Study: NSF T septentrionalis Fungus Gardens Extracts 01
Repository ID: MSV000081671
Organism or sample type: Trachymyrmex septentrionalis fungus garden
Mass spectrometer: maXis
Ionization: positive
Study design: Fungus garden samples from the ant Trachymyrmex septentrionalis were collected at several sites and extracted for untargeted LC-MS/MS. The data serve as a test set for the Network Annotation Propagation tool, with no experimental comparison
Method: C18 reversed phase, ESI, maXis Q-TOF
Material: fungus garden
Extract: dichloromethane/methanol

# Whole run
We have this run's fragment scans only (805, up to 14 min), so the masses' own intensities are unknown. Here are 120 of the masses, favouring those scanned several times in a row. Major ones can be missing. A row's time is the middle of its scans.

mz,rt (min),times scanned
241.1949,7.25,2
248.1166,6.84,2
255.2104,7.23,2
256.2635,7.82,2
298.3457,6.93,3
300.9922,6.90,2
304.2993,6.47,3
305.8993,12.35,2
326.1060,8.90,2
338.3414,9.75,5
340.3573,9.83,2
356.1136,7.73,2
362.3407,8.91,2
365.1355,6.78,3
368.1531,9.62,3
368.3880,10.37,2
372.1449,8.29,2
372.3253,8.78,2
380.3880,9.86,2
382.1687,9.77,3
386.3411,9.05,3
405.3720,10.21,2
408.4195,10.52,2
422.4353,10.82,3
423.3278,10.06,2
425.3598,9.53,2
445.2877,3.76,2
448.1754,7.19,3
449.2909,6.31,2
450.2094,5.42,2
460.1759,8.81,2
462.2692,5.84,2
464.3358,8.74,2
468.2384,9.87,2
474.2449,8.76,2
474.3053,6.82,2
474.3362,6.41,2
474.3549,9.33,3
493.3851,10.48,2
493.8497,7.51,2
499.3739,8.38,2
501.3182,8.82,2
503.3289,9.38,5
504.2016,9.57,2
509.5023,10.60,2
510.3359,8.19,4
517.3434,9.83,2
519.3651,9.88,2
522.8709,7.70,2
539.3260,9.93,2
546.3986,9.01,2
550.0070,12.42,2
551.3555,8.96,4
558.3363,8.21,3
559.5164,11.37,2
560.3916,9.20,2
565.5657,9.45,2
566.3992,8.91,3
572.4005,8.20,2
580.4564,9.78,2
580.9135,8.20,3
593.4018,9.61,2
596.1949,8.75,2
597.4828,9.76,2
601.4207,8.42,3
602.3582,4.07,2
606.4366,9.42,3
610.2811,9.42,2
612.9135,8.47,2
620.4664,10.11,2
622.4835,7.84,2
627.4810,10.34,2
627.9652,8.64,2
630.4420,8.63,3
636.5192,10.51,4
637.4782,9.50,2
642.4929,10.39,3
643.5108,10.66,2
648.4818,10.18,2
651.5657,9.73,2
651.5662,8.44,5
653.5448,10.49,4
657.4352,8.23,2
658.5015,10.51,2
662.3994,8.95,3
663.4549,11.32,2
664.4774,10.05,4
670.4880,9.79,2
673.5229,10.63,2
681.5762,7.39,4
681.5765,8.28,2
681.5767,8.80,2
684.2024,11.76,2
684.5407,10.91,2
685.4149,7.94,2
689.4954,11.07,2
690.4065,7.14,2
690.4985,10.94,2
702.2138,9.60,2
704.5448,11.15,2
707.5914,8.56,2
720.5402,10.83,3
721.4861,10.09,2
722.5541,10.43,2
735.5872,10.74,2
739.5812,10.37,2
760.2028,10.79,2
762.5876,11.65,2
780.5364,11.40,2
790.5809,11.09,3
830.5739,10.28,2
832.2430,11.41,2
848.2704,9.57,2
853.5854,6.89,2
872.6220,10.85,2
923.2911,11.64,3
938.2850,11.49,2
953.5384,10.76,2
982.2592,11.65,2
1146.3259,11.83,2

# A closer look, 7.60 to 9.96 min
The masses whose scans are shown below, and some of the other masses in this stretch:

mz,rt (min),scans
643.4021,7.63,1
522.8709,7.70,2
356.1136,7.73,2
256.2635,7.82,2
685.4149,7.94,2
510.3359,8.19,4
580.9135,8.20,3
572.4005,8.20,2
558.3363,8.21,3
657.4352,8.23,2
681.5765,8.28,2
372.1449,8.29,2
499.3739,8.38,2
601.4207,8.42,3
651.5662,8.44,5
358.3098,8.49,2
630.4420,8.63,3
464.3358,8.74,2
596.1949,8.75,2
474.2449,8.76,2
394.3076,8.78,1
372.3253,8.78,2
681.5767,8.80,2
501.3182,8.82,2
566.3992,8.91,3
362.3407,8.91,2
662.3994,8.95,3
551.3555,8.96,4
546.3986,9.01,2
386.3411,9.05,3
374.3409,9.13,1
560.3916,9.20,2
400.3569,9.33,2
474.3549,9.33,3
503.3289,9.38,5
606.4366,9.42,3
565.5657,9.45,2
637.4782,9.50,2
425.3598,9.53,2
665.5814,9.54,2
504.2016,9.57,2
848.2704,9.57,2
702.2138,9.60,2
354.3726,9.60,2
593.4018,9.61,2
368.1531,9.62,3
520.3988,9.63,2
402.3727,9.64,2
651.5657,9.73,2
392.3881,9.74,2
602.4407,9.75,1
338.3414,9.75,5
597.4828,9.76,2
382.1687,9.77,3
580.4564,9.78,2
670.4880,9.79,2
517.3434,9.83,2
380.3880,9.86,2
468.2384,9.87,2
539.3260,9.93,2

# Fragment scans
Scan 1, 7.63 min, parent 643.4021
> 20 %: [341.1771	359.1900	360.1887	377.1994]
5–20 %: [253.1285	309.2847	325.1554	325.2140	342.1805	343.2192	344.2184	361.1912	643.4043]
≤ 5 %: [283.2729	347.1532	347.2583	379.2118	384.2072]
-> No confident formula. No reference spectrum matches.

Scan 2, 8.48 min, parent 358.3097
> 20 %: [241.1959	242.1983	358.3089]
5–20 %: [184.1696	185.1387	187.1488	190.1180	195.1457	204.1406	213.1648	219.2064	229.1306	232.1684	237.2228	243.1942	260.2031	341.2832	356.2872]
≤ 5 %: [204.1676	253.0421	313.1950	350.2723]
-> Tentative composition C24H40NO+. (p = 0.57).
Peak formulas, by exact mass:
m/z 358.3089 C24H40NO+ precursor
m/z 341.2832 C24H37O+ loss of NH3
m/z 241.1959 C18H25+ loss of C6H15NO
m/z 232.1684 C15H22NO+ loss of C9H18
m/z 187.1488 C14H19+ loss of C10H21NO
m/z 184.1696 C11H22NO+ loss of C13H18

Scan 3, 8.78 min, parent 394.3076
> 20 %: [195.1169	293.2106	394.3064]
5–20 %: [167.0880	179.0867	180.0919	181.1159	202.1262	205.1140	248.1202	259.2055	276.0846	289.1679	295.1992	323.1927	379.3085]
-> Ranked ion formulas (unconfirmed): C20H45NO4P+ 0.09. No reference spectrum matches.

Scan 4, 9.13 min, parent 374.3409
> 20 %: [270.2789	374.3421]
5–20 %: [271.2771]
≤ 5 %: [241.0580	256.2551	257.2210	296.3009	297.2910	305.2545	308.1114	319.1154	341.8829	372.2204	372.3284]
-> Tentative composition C25H44NO+. (p = 0.55).
Peak formulas, by exact mass:
m/z 374.3421 C25H44NO+ precursor
m/z 270.2789 C17H36NO+ loss of C8H8

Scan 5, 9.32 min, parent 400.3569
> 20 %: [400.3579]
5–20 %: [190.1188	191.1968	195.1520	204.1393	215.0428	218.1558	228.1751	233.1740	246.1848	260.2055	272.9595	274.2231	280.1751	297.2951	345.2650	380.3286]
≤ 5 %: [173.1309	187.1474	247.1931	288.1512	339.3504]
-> Tentative composition C27H46NO+. Another ion of the same compound would help confirm this.

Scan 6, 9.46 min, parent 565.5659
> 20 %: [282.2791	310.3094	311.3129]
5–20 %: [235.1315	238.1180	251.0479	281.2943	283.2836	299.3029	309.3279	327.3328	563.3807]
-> [M+H]+ of C36H72N2O2; a weak lead is N-[2-(hexadecanoylamino)ethyl]octadecanamide, CCCCCCCCCCCCCCCCCC(=O)NCCNC(=O)CCCCCCCCCCCCCCC or something close to it. This scan alone may not settle the call. (p = 0.69).
Peak formulas, by exact mass:
m/z 310.3094 C20H40NO+
m/z 282.2791 C18H36NO+
m/z 281.2943 C18H37N2+

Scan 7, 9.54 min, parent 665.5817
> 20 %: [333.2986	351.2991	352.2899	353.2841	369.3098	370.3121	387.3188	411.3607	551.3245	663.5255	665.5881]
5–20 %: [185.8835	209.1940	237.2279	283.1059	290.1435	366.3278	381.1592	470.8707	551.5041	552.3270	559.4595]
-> Tentative composition C40H77N2O5+.

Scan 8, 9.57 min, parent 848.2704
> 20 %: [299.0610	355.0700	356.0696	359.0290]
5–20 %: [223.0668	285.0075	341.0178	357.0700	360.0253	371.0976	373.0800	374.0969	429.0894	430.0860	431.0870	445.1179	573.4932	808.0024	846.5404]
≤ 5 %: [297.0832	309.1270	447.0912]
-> Reads as siloxane background ion. (p = 0.95)

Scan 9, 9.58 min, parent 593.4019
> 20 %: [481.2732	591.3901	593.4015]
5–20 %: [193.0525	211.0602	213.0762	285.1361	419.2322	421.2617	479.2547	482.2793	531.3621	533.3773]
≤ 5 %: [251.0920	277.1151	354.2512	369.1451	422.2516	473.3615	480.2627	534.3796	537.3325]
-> Tentative composition C32H58NaO8+. This scan alone may not settle the call.

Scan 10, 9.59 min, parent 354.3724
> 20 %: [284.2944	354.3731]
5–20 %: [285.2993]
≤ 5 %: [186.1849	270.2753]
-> C23H48NO+; most likely C23H47NO as [M+H]+. No structure assigned. This scan alone may not settle the call. (p = 0.83).
Peak formulas, by exact mass:
m/z 354.3731 C23H48NO+ precursor
m/z 284.2944 C18H38NO+ loss of C5H10
m/z 186.1849 C11H24NO+ loss of C12H24

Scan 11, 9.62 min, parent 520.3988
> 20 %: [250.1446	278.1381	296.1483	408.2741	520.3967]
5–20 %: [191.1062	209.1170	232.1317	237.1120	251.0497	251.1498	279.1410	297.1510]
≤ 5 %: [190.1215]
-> Tentative composition C31H54NO5+. This scan alone may not settle the call. (p = 0.79).
Peak formulas, by exact mass:
m/z 520.3967 C31H54NO5+ precursor
m/z 408.2741 C23H38NO5+ loss of C8H16
m/z 296.1483 C15H22NO5+
m/z 278.1381 C15H20NO4+
m/z 250.1446 C14H20NO3+
m/z 237.1120 C13H17O4+
m/z 209.1170 C12H17O3+
m/z 191.1062 C12H15O2+

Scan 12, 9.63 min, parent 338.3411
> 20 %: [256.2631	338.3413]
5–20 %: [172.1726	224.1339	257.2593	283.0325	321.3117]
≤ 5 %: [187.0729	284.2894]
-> Tentative composition C22H44NO+. (p = 0.82).
Possible structures for C22H43NO [M+H]+ (probability):
N-cyclohexylhexadecanamide, CCCCCCCCCCCCCCCC(=O)NC1CCCCC1 0.11
other 0.89
Peak formulas, by exact mass:
m/z 338.3413 C22H44NO+ precursor
m/z 256.2631 C16H34NO+ loss of C6H10

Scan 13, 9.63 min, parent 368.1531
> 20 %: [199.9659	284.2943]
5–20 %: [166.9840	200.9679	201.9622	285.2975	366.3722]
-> Tentative composition C19H30NS3+. Much of the strong signal is not assigned to this ion.

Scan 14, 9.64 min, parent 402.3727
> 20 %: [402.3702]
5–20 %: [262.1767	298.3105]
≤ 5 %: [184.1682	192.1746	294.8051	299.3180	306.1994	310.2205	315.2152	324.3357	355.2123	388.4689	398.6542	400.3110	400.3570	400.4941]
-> Tentative composition C27H48NO+.

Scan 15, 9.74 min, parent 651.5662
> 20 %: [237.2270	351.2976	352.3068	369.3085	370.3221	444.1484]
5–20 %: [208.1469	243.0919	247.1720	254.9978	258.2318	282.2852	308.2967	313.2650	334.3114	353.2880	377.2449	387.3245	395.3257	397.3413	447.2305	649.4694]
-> Tentative composition C39H75N2O5+.

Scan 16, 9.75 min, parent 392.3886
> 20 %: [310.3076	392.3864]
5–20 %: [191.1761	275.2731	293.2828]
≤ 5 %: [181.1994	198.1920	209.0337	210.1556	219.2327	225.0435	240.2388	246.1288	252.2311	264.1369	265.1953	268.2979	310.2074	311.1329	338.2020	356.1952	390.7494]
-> Tentative composition C26H50NO+. This scan alone may not settle the call.

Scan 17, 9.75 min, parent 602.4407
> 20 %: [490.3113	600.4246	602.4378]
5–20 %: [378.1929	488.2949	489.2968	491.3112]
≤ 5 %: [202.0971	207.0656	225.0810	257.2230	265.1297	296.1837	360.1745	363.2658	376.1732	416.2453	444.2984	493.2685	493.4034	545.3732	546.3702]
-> Tentative composition C34H61NNaO6+. This scan alone may not settle the call.

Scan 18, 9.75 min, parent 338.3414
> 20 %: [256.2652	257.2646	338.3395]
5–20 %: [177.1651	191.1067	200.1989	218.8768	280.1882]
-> Tentative composition C22H44NO+. This scan alone may not settle the call.

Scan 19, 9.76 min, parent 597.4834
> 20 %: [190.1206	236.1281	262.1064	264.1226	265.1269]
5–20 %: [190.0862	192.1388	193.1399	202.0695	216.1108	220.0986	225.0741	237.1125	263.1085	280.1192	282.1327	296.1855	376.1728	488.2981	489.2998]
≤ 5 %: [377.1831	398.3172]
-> Tentative composition C34H65N2O6+. Another ion of the same compound would help confirm this. (p = 0.72).
Peak formulas, by exact mass:
m/z 296.1855 C16H26NO4+
m/z 282.1327 C14H20NO5+
m/z 264.1226 C14H18NO4+
m/z 262.1064 C14H16NO4+
m/z 237.1125 C13H17O4+
m/z 236.1281 C13H18NO3+
m/z 192.1388 C12H18NO+
m/z 190.0862 C11H12NO2+

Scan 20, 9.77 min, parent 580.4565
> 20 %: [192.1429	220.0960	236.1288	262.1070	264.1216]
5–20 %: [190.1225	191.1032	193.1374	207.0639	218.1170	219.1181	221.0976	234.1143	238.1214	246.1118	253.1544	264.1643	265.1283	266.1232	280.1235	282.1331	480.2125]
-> Tentative composition C34H62NO6+. Another ion of the same compound would help confirm this. (p = 0.77).
Peak formulas, by exact mass:
m/z 282.1331 C14H20NO5+
m/z 264.1216 C14H18NO4+
m/z 262.1070 C14H16NO4+
m/z 246.1118 C14H16NO3+
m/z 238.1214 C16H16NO+
m/z 236.1288 C13H18NO3+
m/z 220.0960 C12H14NO3+
m/z 218.1170 C13H16NO2+
m/z 190.1225 C12H16NO+

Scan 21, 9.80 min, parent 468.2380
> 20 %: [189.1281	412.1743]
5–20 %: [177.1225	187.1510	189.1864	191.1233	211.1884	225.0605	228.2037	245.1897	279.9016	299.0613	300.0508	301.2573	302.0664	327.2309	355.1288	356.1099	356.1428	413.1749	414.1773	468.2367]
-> Tentative composition C27H34NO6+. This scan alone may not settle the call. (p = 0.79).
Peak formulas, by exact mass:
m/z 468.2367 C27H34NO6+ precursor
m/z 412.1743 C23H26NO6+ loss of C4H8
m/z 327.2309 C22H31O2+ loss of C5H3NO4
m/z 302.0664 C15H12NO6+ loss of C12H22
m/z 300.0508 C15H10NO6+ loss of C12H24
m/z 245.1897 C17H25O+
m/z 189.1281 C13H17O+

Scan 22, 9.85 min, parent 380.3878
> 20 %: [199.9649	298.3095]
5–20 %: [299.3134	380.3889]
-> C25H50NO+; most likely C25H49NO as [M+H]+. No structure assigned. (p = 0.73).
Peak formulas, by exact mass:
m/z 380.3889 C25H50NO+ precursor
m/z 298.3095 C19H40NO+ loss of C6H10

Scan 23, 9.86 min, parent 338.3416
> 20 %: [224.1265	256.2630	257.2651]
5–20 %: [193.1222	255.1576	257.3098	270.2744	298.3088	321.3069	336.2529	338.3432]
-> C22H44NO+; most likely C22H43NO as [M+H]+. No structure assigned. This scan alone may not settle the call. (p = 0.75).
Possible structures for C22H43NO [M+H]+ (probability):
N-cyclohexylhexadecanamide, CCCCCCCCCCCCCCCC(=O)NC1CCCCC1 0.27
other 0.73
Peak formulas, by exact mass:
m/z 338.3432 C22H44NO+ precursor
m/z 298.3088 C19H40NO+ loss of C3H4
m/z 256.2630 C16H34NO+ loss of C6H10

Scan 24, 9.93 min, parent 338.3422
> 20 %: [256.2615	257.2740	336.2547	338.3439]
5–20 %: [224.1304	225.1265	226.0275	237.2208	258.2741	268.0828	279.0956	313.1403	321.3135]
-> Tentative composition C22H44NO+. This scan alone may not settle the call.

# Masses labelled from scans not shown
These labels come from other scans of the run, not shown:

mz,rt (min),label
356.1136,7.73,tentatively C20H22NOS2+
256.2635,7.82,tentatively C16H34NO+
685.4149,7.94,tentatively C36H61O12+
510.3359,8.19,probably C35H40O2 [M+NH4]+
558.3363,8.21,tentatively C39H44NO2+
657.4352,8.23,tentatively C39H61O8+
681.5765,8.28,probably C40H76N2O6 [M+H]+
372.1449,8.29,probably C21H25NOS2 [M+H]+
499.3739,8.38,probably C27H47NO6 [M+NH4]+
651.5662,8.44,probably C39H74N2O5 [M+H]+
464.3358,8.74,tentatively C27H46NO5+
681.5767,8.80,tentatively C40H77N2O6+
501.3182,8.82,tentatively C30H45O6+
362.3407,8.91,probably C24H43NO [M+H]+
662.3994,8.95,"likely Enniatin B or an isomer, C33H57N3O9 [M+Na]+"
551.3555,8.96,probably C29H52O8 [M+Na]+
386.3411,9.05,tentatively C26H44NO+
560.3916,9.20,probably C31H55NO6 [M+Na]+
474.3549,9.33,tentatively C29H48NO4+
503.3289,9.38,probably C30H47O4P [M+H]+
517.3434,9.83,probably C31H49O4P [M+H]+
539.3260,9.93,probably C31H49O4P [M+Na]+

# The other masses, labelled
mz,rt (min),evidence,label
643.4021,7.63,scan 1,unlabelled
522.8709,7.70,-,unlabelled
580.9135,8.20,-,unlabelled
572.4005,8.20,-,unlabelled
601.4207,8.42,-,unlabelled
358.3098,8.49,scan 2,tentatively C24H40NO+
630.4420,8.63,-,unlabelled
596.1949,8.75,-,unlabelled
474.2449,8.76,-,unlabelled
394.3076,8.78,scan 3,unlabelled
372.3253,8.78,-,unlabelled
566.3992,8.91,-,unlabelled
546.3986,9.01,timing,probably [M+NH4]+ of the molecule that gives 551.3555 (C29H52O8)
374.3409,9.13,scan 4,tentatively C25H44NO+
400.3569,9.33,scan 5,tentatively C27H46NO+
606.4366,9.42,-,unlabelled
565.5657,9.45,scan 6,"tentatively N-[2-(hexadecanoylamino)ethyl]octadecanamide or an isomer, C36H72N2O2 [M+H]+, usually a lab contaminant"
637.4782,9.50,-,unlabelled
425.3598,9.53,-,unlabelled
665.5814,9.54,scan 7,tentatively C40H77N2O5+
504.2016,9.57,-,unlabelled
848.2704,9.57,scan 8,probably a siloxane background ion
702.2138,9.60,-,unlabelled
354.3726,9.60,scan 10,probably C23H47NO [M+H]+
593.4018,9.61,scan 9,tentatively C32H58NaO8+
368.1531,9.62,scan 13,tentatively C19H30NS3+ (the spectrum may be mixed)
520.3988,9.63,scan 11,tentatively C31H54NO5+
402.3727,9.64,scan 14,tentatively C27H48NO+
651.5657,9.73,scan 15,tentatively C39H75N2O5+
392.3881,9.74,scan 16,tentatively C26H50NO+
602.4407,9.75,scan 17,tentatively C34H61NNaO6+
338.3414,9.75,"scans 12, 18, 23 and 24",probably C22H43NO [M+H]+
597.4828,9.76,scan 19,tentatively C34H65N2O6+
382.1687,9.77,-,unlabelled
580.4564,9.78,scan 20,tentatively C34H62NO6+
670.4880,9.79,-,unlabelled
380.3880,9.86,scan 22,probably C25H49NO [M+H]+
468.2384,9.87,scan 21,tentatively C27H34NO6+

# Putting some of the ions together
- At 8.96 min, 2 masses probably come from one molecule, C29H52O8: 551.3555 [M+Na]+ and 546.3986 [M+NH4]+.